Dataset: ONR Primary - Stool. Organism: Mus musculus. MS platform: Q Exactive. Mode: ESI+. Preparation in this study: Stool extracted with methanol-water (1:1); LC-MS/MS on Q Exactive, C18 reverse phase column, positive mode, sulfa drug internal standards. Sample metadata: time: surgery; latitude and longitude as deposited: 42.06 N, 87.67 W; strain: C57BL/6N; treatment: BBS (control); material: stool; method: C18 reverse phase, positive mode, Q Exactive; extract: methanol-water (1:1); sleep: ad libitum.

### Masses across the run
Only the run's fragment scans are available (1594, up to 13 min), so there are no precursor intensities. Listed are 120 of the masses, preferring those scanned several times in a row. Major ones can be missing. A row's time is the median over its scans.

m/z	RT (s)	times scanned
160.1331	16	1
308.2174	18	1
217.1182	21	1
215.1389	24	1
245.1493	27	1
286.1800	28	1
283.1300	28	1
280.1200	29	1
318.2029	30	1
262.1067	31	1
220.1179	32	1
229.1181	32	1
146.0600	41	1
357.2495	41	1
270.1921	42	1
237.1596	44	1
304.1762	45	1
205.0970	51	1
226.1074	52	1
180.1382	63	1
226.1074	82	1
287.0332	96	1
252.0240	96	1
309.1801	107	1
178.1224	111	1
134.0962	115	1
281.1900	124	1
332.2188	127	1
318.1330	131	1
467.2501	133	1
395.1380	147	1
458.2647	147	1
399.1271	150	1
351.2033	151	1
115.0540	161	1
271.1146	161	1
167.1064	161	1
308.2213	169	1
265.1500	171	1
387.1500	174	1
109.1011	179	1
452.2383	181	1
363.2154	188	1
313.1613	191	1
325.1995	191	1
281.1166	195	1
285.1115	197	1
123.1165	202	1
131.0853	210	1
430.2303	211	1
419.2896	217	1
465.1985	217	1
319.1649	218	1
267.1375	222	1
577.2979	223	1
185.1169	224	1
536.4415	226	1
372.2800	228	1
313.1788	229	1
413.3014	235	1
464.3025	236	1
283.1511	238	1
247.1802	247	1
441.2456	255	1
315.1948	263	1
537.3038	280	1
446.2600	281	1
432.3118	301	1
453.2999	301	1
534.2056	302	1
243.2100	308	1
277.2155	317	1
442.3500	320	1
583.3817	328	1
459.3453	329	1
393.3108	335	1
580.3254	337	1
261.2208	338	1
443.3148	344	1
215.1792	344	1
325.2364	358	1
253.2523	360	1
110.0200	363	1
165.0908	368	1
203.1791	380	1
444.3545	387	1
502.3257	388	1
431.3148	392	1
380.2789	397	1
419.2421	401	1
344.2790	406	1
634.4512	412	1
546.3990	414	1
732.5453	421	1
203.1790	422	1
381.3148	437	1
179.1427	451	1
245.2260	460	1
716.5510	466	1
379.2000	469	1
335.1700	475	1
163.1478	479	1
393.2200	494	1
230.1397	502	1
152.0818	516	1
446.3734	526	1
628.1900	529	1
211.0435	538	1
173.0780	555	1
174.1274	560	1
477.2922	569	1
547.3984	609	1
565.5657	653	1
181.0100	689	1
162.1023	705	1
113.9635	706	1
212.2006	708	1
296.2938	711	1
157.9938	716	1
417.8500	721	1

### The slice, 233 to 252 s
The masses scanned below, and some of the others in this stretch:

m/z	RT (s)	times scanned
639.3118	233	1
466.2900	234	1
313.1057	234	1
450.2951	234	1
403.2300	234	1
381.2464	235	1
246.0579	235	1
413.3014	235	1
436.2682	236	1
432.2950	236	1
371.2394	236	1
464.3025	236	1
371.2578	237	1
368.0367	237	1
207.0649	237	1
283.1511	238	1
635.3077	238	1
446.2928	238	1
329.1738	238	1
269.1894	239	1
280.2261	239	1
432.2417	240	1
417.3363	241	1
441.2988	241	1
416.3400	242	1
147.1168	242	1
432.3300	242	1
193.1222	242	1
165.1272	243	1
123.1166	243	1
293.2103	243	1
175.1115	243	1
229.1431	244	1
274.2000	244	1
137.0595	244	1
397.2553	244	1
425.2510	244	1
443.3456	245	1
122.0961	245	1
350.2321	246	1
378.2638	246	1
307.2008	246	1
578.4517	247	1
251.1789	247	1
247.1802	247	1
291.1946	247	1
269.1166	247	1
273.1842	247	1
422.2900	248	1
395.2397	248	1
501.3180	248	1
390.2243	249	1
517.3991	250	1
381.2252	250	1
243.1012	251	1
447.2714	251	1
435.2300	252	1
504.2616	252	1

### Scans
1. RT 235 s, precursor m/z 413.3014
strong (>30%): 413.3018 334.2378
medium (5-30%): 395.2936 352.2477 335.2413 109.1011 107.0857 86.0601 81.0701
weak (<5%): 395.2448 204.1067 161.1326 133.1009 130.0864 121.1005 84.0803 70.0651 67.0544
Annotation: Best ion formula, uncertain: C22H41N2O5+. This scan alone may not settle the call. Estimated probability 0.76.
Peak assignments:
  67.0544: C5H7+
  70.0651: C4H8N+
  81.0701: C6H9+
  84.0803: C5H10N+
  86.0601: C4H8NO+
  107.0857: C8H11+
  109.1011: C8H13+
  121.1005: C9H13+
  130.0864: C6H12NO2+
  133.1009: C10H13+
  161.1326: C12H17+
  334.2378: C20H32NO3+
  352.2477: C20H34NO4+ (C2H7NO lost)
  413.3018: precursor

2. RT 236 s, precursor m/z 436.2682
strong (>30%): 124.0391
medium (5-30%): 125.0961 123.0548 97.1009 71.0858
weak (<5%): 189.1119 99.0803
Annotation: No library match. Formula: undetermined. Low-mass fragments fit 125.0961 C8H13O+, 124.0391 C6H6NO2+, 97.1009 C7H13+, 71.0858 C5H11+.

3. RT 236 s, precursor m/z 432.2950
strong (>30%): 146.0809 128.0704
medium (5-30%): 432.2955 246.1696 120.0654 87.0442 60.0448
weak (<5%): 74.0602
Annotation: Best ion formula, uncertain: C22H42NO7+. This scan alone may not settle the call. Estimated probability 0.74.
Peak assignments:
  60.0448: C2H6NO+
  74.0602: C3H8NO+
  87.0442: C4H7O2+
  120.0654: C4H10NO3+
  128.0704: C6H10NO2+
  146.0809: C6H12NO3+
  246.1696: C12H24NO4+
  432.2955: precursor

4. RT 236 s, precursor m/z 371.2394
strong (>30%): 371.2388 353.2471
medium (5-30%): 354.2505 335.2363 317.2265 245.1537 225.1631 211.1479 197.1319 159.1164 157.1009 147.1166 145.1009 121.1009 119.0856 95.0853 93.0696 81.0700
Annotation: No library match. Formula: undetermined. Low-mass fragments fit 159.1164 C12H15+, 157.1009 C12H13+, 147.1166 C11H15+, 145.1009 C11H13+, 121.1009 C9H13+, 119.0856 C9H11+, 95.0853 C7H11+, 93.0696 C7H9+, 81.0700 C6H9+.

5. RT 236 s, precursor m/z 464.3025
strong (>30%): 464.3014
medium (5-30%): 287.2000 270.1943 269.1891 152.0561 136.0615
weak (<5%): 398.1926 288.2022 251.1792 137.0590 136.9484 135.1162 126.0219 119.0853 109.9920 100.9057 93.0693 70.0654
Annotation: Best ion formula, uncertain: C23H46NO6S+. Another ion of the same compound would help confirm this.

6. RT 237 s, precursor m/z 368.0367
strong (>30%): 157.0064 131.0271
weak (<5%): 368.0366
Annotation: [M+H]+ of C14H13N3O5S2, probably 5'-hydroxymethyl-5'-desmethylmeloxicam, CN1C(C(=O)Nc2ncc(CO)s2)=C(O)c2ccccc2S1(=O)=O. Estimated probability 0.70.
Ranked candidates for C14H13N3O5S2 [M+H]+:
  5'-hydroxymethyl-5'-desmethylmeloxicam, CN1C(C(=O)Nc2ncc(CO)s2)=C(O)c2ccccc2S1(=O)=O, p=0.70
  Cc1cnc(N(O)C(=O)C2=C(O)c3ccccc3S(=O)(=O)N2C)s1, p=0.04
  something else, p=0.26
Peak assignments:
  131.0271: C4H7N2OS+ (*Nc1ncc(CO)s1)
  157.0064: C5H5N2O2S+ (*C(=O)Nc1ncc(CO)s1)
  368.0366: precursor

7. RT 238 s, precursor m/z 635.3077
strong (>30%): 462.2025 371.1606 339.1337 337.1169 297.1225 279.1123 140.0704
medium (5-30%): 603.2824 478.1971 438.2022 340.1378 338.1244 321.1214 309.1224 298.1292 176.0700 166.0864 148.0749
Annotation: Likely formula C34H42N4O8 ([M+H]+, ion C34H43N4O8+). Estimated probability 0.89.
Ranked candidates for C34H42N4O8 [M+H]+:
  CCC1=C(C)C(=O)NC1Cc1[nH]c2c(c1C)C(=O)C(C(=O)OC)C2c1[nH]c(CC2NC(=O)C(CCO)=C2C)c(C)c1CCC(=O)O (in silico), p=0.07
  C=CC1=C(C)C(Cc2[nH]c(C3c4[nH]c(CC5NC(=O)C(C)C5CCO)c(C)c4C(=O)C3C(=O)OC)c(CCC(=O)O)c2C)NC1=O (in silico), p=0.03
  something else, p=0.90
Peak assignments:
  140.0704: C7H10NO2+
  148.0749: C9H10NO+
  166.0864: C9H12NO2+
  176.0700: C10H10NO2+
  279.1123: C17H15N2O2+
  297.1225: C17H17N2O3+
  298.1292: C14H20NO6+
  309.1224: C18H17N2O3+
  321.1214: C19H17N2O3+
  337.1169: C19H17N2O4+
  338.1244: C16H20NO7+
  339.1337: C19H19N2O4+
  371.1606: C20H23N2O5+
  438.2022: C24H28N3O5+
  462.2025: C26H28N3O5+
  478.1971: C26H28N3O6+
  603.2824: C33H39N4O7+ (CH4O lost)

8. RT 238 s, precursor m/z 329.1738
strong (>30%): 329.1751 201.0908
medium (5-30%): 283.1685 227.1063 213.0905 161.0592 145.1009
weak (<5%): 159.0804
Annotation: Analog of 1,4a-dimethyl-9-oxo-7-propan-2-yl-3,4,10,10a-tetrahydro-2H-phenanthrene-1-carboxylic acid (CC(C)c1ccc2c(c1)C(=O)CC1C(C)(C(=O)O)CCCC21C); mass difference +13.9793, +O -H2. (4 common, 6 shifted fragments) Ion C20H25O4+, neutral C20H24O4. The formula is firmer than the structure.
Peak assignments:
  161.0592: C10H9O2+
  201.0908: C13H13O2+
  213.0905: C14H13O2+
  227.1063: C15H15O2+
  283.1685: C19H23O2+ (CH2O2 lost)
  329.1751: precursor

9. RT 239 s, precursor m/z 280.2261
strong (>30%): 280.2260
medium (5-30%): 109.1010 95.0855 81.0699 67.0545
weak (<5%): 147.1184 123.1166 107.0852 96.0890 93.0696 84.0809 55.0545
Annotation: Best ion formula, uncertain: C17H30NO2+. Estimated probability 0.65.
Peak assignments:
  55.0545: C4H7+
  67.0545: C5H7+
  81.0699: C6H9+
  84.0809: C5H10N+
  93.0696: C7H9+
  95.0855: C7H11+
  107.0852: C8H11+
  109.1010: C8H13+
  123.1166: C9H15+
  280.2260: precursor

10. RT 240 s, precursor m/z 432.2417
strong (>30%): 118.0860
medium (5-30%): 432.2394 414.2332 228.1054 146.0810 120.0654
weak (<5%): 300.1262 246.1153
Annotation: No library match. Ranked ion formulas (unconfirmed): C21H38NO6S+, score 0.48. Low-mass fragments fit 146.0810 C6H12NO3+, 120.0654 C4H10NO3+, 118.0860 C5H12NO2+.

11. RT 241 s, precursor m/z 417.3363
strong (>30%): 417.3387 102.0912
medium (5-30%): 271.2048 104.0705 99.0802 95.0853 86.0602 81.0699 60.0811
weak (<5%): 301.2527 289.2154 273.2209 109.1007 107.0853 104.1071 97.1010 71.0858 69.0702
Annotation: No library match. Formula: undetermined. Low-mass fragments fit 109.1007 C8H13+, 107.0853 C8H11+, 104.1071 C5H14NO+, 104.0705 C4H10NO2+, 102.0912 C5H12NO+, 99.0802 C6H11O+, 97.1010 C7H13+, 95.0853 C7H11+, 86.0602 C4H8NO+, 81.0699 C6H9+, 71.0858 C5H11+, 69.0702 C5H9+, 60.0811 C3H10N+.

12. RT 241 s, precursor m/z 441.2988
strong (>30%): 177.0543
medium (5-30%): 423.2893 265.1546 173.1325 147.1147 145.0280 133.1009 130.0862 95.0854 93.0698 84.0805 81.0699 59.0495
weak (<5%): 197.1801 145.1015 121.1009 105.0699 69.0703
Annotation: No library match. Formula: undetermined. Low-mass fragments fit 173.1325 C13H17+, 133.1009 C10H13+, 130.0862 C6H12NO2+, 95.0854 C7H11+, 93.0698 C7H9+, 84.0805 C5H10N+, 81.0699 C6H9+, 59.0495 C3H7O+. Often a marker: 84.0805 (lysine or pipecolate immonium); isomers are possible.

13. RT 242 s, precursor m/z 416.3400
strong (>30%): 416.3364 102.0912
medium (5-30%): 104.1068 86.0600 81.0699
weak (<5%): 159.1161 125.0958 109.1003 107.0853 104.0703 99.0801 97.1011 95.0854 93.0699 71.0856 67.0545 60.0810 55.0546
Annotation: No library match. Formula: undetermined. Low-mass fragments fit 159.1161 C12H15+, 125.0958 C8H13O+, 109.1003 C8H13+, 107.0853 C8H11+, 104.1068 C5H14NO+, 104.0703 C4H10NO2+, 102.0912 C5H12NO+, 97.1011 C7H13+, 95.0854 C7H11+, 93.0699 C7H9+, 86.0600 C4H8NO+, 81.0699 C6H9+, 71.0856 C5H11+, 67.0545 C5H7+, 60.0810 C3H10N+, 55.0546 C4H7+. Often a marker: 104.1068 (choline); isomers are possible.

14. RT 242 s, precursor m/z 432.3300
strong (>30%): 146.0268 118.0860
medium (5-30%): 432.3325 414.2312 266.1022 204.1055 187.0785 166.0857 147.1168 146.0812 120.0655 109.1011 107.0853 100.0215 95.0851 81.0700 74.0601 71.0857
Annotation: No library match. Formula: undetermined. Low-mass fragments fit 147.1168 C11H15+, 146.0812 C6H12NO3+, 120.0655 C4H10NO3+, 118.0860 C5H12NO2+, 109.1011 C8H13+, 107.0853 C8H11+, 95.0851 C7H11+, 81.0700 C6H9+, 74.0601 C3H8NO+, 71.0857 C5H11+.

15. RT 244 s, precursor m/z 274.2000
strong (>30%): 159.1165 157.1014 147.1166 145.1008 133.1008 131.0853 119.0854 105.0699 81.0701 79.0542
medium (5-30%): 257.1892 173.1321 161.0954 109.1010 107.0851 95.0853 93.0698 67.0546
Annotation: Best ion formula, uncertain: C14H28NO4+. Estimated probability 0.78.
Peak assignments:
  67.0546: C5H7+
  79.0542: C6H7+
  81.0701: C6H9+
  93.0698: C7H9+
  95.0853: C7H11+
  105.0699: C8H9+
  107.0851: C8H11+
  109.1010: C8H13+
  119.0854: C9H11+
  131.0853: C10H11+
  133.1008: C10H13+
  145.1008: C11H13+
  147.1166: C11H15+
  157.1014: C12H13+
  159.1165: C12H15+
  161.0954: C11H13O+
  173.1321: C13H17+

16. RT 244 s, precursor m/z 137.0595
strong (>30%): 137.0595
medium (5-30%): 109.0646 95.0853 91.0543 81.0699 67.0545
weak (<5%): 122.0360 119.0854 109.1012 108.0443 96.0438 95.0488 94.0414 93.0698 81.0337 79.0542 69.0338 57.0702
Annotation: Likely formula C8H8O2 ([M+H]+, ion C8H9O2+). Estimated probability 0.80.
Ranked candidates for C8H8O2 [M+H]+:
  Phenylacetic acid, O=C(O)Cc1ccccc1, p=0.10
  4-Hydroxyphenylacetaldehyde, O=CCc1ccc(O)cc1, p=0.04
  something else, p=0.86
Peak assignments:
  67.0545: C5H7+ (C3H2O2 lost)
  69.0338: C4H5O+ (C4H4O lost)
  79.0542: C6H7+ (C2H2O2 lost)
  81.0337: C5H5O+ (C3H4O lost)
  81.0699: C6H9+ (C2O2 lost)
  91.0543: C7H7+ (CH2O2 lost)
  93.0698: C7H9+ (CO2 lost)
  95.0488: C6H7O+ (C2H2O lost)
  109.0646: C7H9O+ (CO lost)
  122.0360: C7H6O2+•
  137.0595: precursor

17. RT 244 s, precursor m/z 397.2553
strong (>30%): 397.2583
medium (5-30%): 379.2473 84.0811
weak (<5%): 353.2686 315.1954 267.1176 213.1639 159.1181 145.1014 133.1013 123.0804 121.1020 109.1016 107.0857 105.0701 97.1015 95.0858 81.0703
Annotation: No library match. Formula: undetermined. Low-mass fragments fit 145.1014 C11H13+, 133.1013 C10H13+, 123.0804 C8H11O+, 109.1016 C8H13+, 107.0857 C8H11+, 105.0701 C8H9+, 97.1015 C7H13+, 95.0858 C7H11+, 84.0811 C5H10N+, 81.0703 C6H9+. Often a marker: 84.0811 (lysine or pipecolate immonium); isomers are possible.

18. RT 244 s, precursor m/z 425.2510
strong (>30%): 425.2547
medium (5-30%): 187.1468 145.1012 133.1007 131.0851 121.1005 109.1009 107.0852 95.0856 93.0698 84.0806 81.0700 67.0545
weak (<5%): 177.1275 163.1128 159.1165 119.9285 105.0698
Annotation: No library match. Formula: undetermined. Low-mass fragments fit 159.1165 C12H15+, 145.1012 C11H13+, 133.1007 C10H13+, 131.0851 C10H11+, 121.1005 C9H13+, 109.1009 C8H13+, 107.0852 C8H11+, 105.0698 C8H9+, 95.0856 C7H11+, 93.0698 C7H9+, 84.0806 C5H10N+, 81.0700 C6H9+, 67.0545 C5H7+. Often a marker: 84.0806 (lysine or pipecolate immonium); isomers are possible.

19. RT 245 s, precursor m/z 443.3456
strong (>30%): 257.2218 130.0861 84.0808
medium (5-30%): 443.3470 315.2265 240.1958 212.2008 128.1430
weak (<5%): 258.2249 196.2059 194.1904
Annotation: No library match. Ranked ion formulas (unconfirmed): C24H47N2O5+, score 0.26. Low-mass fragments fit 130.0861 C6H12NO2+, 128.1430 C8H18N+, 84.0808 C5H10N+. Often a marker: 84.0808 (lysine or pipecolate immonium); isomers are possible.

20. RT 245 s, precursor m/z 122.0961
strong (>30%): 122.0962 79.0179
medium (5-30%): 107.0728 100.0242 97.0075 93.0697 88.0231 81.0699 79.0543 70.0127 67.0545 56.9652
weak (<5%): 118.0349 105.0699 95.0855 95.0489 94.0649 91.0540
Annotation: Ion formula C8H12N+; adduct and structure open.

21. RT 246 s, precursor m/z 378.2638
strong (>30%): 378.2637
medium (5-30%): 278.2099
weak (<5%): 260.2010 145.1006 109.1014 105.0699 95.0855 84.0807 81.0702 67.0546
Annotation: Ion formula C22H36NO4+; adduct and structure open. Estimated probability 0.98.
Peak assignments:
  67.0546: C5H7+
  81.0702: C6H9+
  84.0807: C5H10N+
  95.0855: C7H11+
  105.0699: C8H9+
  109.1014: C8H13+
  145.1006: C11H13+
  260.2010: C17H26NO+
  278.2099: C17H28NO2+
  378.2637: precursor

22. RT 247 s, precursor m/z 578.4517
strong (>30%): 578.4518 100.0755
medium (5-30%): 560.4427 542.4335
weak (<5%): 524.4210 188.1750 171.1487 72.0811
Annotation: Tentative: N-acetyl-spermidine-CA (C33H59N3O5, [M+H]+), O=C(C)NCCCCNCCCNC(=O)CCC(C)C1CCC2C3C(O)CC4CC(O)CCC4(C)C3CC(O)C12C, or a close isomer.
Peak assignments:
  72.0811: C4H10N+
  100.0755: C5H10NO+
  171.1487: C9H19N2O+
  188.1750: C9H22N3O+
  524.4210: C33H54N3O2+ (3 H2O lost)
  542.4335: C33H56N3O3+ (2 H2O lost)
  578.4518: precursor

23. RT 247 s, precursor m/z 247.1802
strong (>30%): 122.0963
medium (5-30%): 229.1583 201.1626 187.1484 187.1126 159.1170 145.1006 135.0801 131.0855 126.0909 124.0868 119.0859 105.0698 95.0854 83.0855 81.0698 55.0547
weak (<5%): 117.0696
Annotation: Ion formula C15H23N2O+; adduct and structure open. This scan alone may not settle the call. Estimated probability 0.96.
Peak assignments:
  55.0547: C4H7+
  81.0698: C6H9+
  83.0855: C6H11+
  95.0854: C7H11+
  105.0698: C8H9+
  117.0696: C9H9+
  119.0859: C9H11+
  122.0963: C8H12N+
  126.0909: C7H12NO+
  131.0855: C10H11+
  135.0801: C9H11O+
  145.1006: C11H13+
  159.1170: C12H15+ (C3H8N2O lost)
  187.1484: C14H19+ (CH4N2O lost)

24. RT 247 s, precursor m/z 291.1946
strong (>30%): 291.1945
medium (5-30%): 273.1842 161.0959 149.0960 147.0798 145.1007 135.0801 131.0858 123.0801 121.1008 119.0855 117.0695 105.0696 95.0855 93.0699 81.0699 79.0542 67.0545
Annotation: Level 3: related to the [M+H-H2O]+ ion of Prostaglandin A1, CCCCCC(O)C=CC1C=CC(=O)C1CCCCCCC(=O)O, with -C2H4 (-28.0313 Da). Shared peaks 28, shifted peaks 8. Ion formula C18H27O3+. The scaffold is a hypothesis.
Peak assignments:
  67.0545: C5H7+
  79.0542: C6H7+
  81.0699: C6H9+
  93.0699: C7H9+
  95.0855: C7H11+
  105.0696: C8H9+
  117.0695: C9H9+
  119.0855: C9H11+
  123.0801: C8H11O+
  131.0858: C10H11+
  135.0801: C9H11O+
  145.1007: C11H13+
  147.0798: C10H11O+
  161.0959: C11H13O+
  273.1842: C18H25O2+ (H2O lost)
  291.1945: precursor

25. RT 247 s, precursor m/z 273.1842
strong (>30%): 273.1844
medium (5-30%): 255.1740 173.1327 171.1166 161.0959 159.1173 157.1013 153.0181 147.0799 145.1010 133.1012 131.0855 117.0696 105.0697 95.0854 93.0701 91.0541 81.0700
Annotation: Ion formula C18H25O2+; adduct and structure open. Estimated probability 1.00.
Peak assignments:
  81.0700: C6H9+
  91.0541: C7H7+
  93.0701: C7H9+
  95.0854: C7H11+
  105.0697: C8H9+
  117.0696: C9H9+
  131.0855: C10H11+
  133.1012: C10H13+
  145.1010: C11H13+
  147.0799: C10H11O+
  157.1013: C12H13+
  159.1173: C12H15+
  161.0959: C11H13O+
  171.1166: C13H15+
  173.1327: C13H17+
  255.1740: C18H23O+ (H2O lost)
  273.1844: precursor

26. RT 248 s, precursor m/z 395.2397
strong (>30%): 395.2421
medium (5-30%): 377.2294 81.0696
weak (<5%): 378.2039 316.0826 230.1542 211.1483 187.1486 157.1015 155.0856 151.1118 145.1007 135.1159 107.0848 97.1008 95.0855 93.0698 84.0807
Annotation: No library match. Ranked ion formulas (unconfirmed): C17H35N2O8+, score 0.11. Losses from the precursor: H2O to 377.2294. Low-mass fragments fit 157.1015 C12H13+, 155.0856 C12H11+, 151.1118 C10H15O+, 145.1007 C11H13+, 135.1159 C10H15+, 107.0848 C8H11+, 97.1008 C7H13+, 95.0855 C7H11+, 93.0698 C7H9+, 84.0807 C5H10N+, 81.0696 C6H9+. Often a marker: 84.0807 (lysine or pipecolate immonium); isomers are possible.

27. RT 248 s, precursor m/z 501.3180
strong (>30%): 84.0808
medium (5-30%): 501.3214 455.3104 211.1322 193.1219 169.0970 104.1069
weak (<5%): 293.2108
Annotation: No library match. Ranked ion formulas (unconfirmed): C25H45N2O8+, score 0.35. Low-mass fragments fit 169.0970 C8H13N2O2+, 104.1069 C5H14NO+, 84.0808 C5H10N+. Often a marker: 84.0808 (lysine or pipecolate immonium); isomers are possible.

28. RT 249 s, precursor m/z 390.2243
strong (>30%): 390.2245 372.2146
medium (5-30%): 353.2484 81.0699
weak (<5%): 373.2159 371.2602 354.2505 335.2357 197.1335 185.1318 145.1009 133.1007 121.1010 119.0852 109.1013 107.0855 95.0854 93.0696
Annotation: Best ion formula, uncertain: C20H33NNaO5+. Estimated probability 0.51.
Peak assignments:
  81.0699: C6H9+
  93.0696: C7H9+
  95.0854: C7H11+
  107.0855: C8H11+
  109.1013: C8H13+
  119.0852: C9H11+
  121.1010: C9H13+
  133.1007: C10H13+
  145.1009: C11H13+
  185.1318: C14H17+
  372.2146: C20H31NNaO4+ (H2O lost)
  390.2245: precursor

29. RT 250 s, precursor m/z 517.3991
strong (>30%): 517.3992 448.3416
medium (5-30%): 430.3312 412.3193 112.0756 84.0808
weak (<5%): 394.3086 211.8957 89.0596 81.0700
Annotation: Best ion formula, uncertain: C31H53N2O4+. May be an in-source fragment. Estimated probability 0.62.
Peak assignments:
  81.0700: C6H9+
  84.0808: C5H10N+
  112.0756: C6H10NO+
  412.3193: C27H42NO2+
  430.3312: C27H44NO3+ (C4H9NO lost)
  448.3416: C27H46NO4+ (C4H7N lost)
  517.3992: precursor

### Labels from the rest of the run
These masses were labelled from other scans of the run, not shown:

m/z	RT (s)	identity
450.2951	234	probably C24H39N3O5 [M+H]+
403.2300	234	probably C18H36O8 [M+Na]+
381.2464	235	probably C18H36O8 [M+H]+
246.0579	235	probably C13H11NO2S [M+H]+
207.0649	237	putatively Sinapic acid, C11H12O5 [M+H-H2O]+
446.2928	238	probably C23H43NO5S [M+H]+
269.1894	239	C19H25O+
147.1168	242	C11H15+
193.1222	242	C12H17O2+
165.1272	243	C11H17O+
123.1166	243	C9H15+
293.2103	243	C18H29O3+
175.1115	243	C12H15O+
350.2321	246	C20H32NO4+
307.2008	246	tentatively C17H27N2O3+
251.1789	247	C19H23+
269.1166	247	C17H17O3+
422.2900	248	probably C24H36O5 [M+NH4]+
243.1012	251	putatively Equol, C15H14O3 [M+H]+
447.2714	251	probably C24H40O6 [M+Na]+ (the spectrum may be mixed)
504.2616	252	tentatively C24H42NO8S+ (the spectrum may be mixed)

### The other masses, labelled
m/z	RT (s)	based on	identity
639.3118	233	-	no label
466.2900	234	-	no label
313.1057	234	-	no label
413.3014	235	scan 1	tentatively C22H41N2O5+
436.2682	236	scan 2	no label
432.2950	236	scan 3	tentatively C22H42NO7+
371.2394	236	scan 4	no label
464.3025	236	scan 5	tentatively C23H46NO6S+
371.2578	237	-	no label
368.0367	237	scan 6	likely 5'-hydroxymethyl-5'-desmethylmeloxicam, C14H13N3O5S2 [M+H]+
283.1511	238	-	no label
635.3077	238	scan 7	probably C34H42N4O8 [M+H]+
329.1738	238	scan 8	C20H25O4+
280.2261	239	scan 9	tentatively C17H30NO2+
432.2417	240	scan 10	no label
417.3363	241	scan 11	no label
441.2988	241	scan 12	no label
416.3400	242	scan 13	no label
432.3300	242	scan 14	no label
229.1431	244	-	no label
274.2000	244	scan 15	tentatively C14H28NO4+
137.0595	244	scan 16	probably C8H8O2 [M+H]+
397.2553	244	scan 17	no label
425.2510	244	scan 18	no label
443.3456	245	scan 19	no label
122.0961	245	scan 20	probably C8H12N+
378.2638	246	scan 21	C22H36NO4+
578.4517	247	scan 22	tentatively N-acetyl-spermidine-CA or an isomer, C33H59N3O5 [M+H]+
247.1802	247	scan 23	probably C15H23N2O+
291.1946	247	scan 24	C18H27O3+
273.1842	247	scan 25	C18H25O2+
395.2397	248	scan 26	no label
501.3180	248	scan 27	no label
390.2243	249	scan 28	tentatively C20H33NNaO5+
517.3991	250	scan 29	tentatively C31H53N2O4+
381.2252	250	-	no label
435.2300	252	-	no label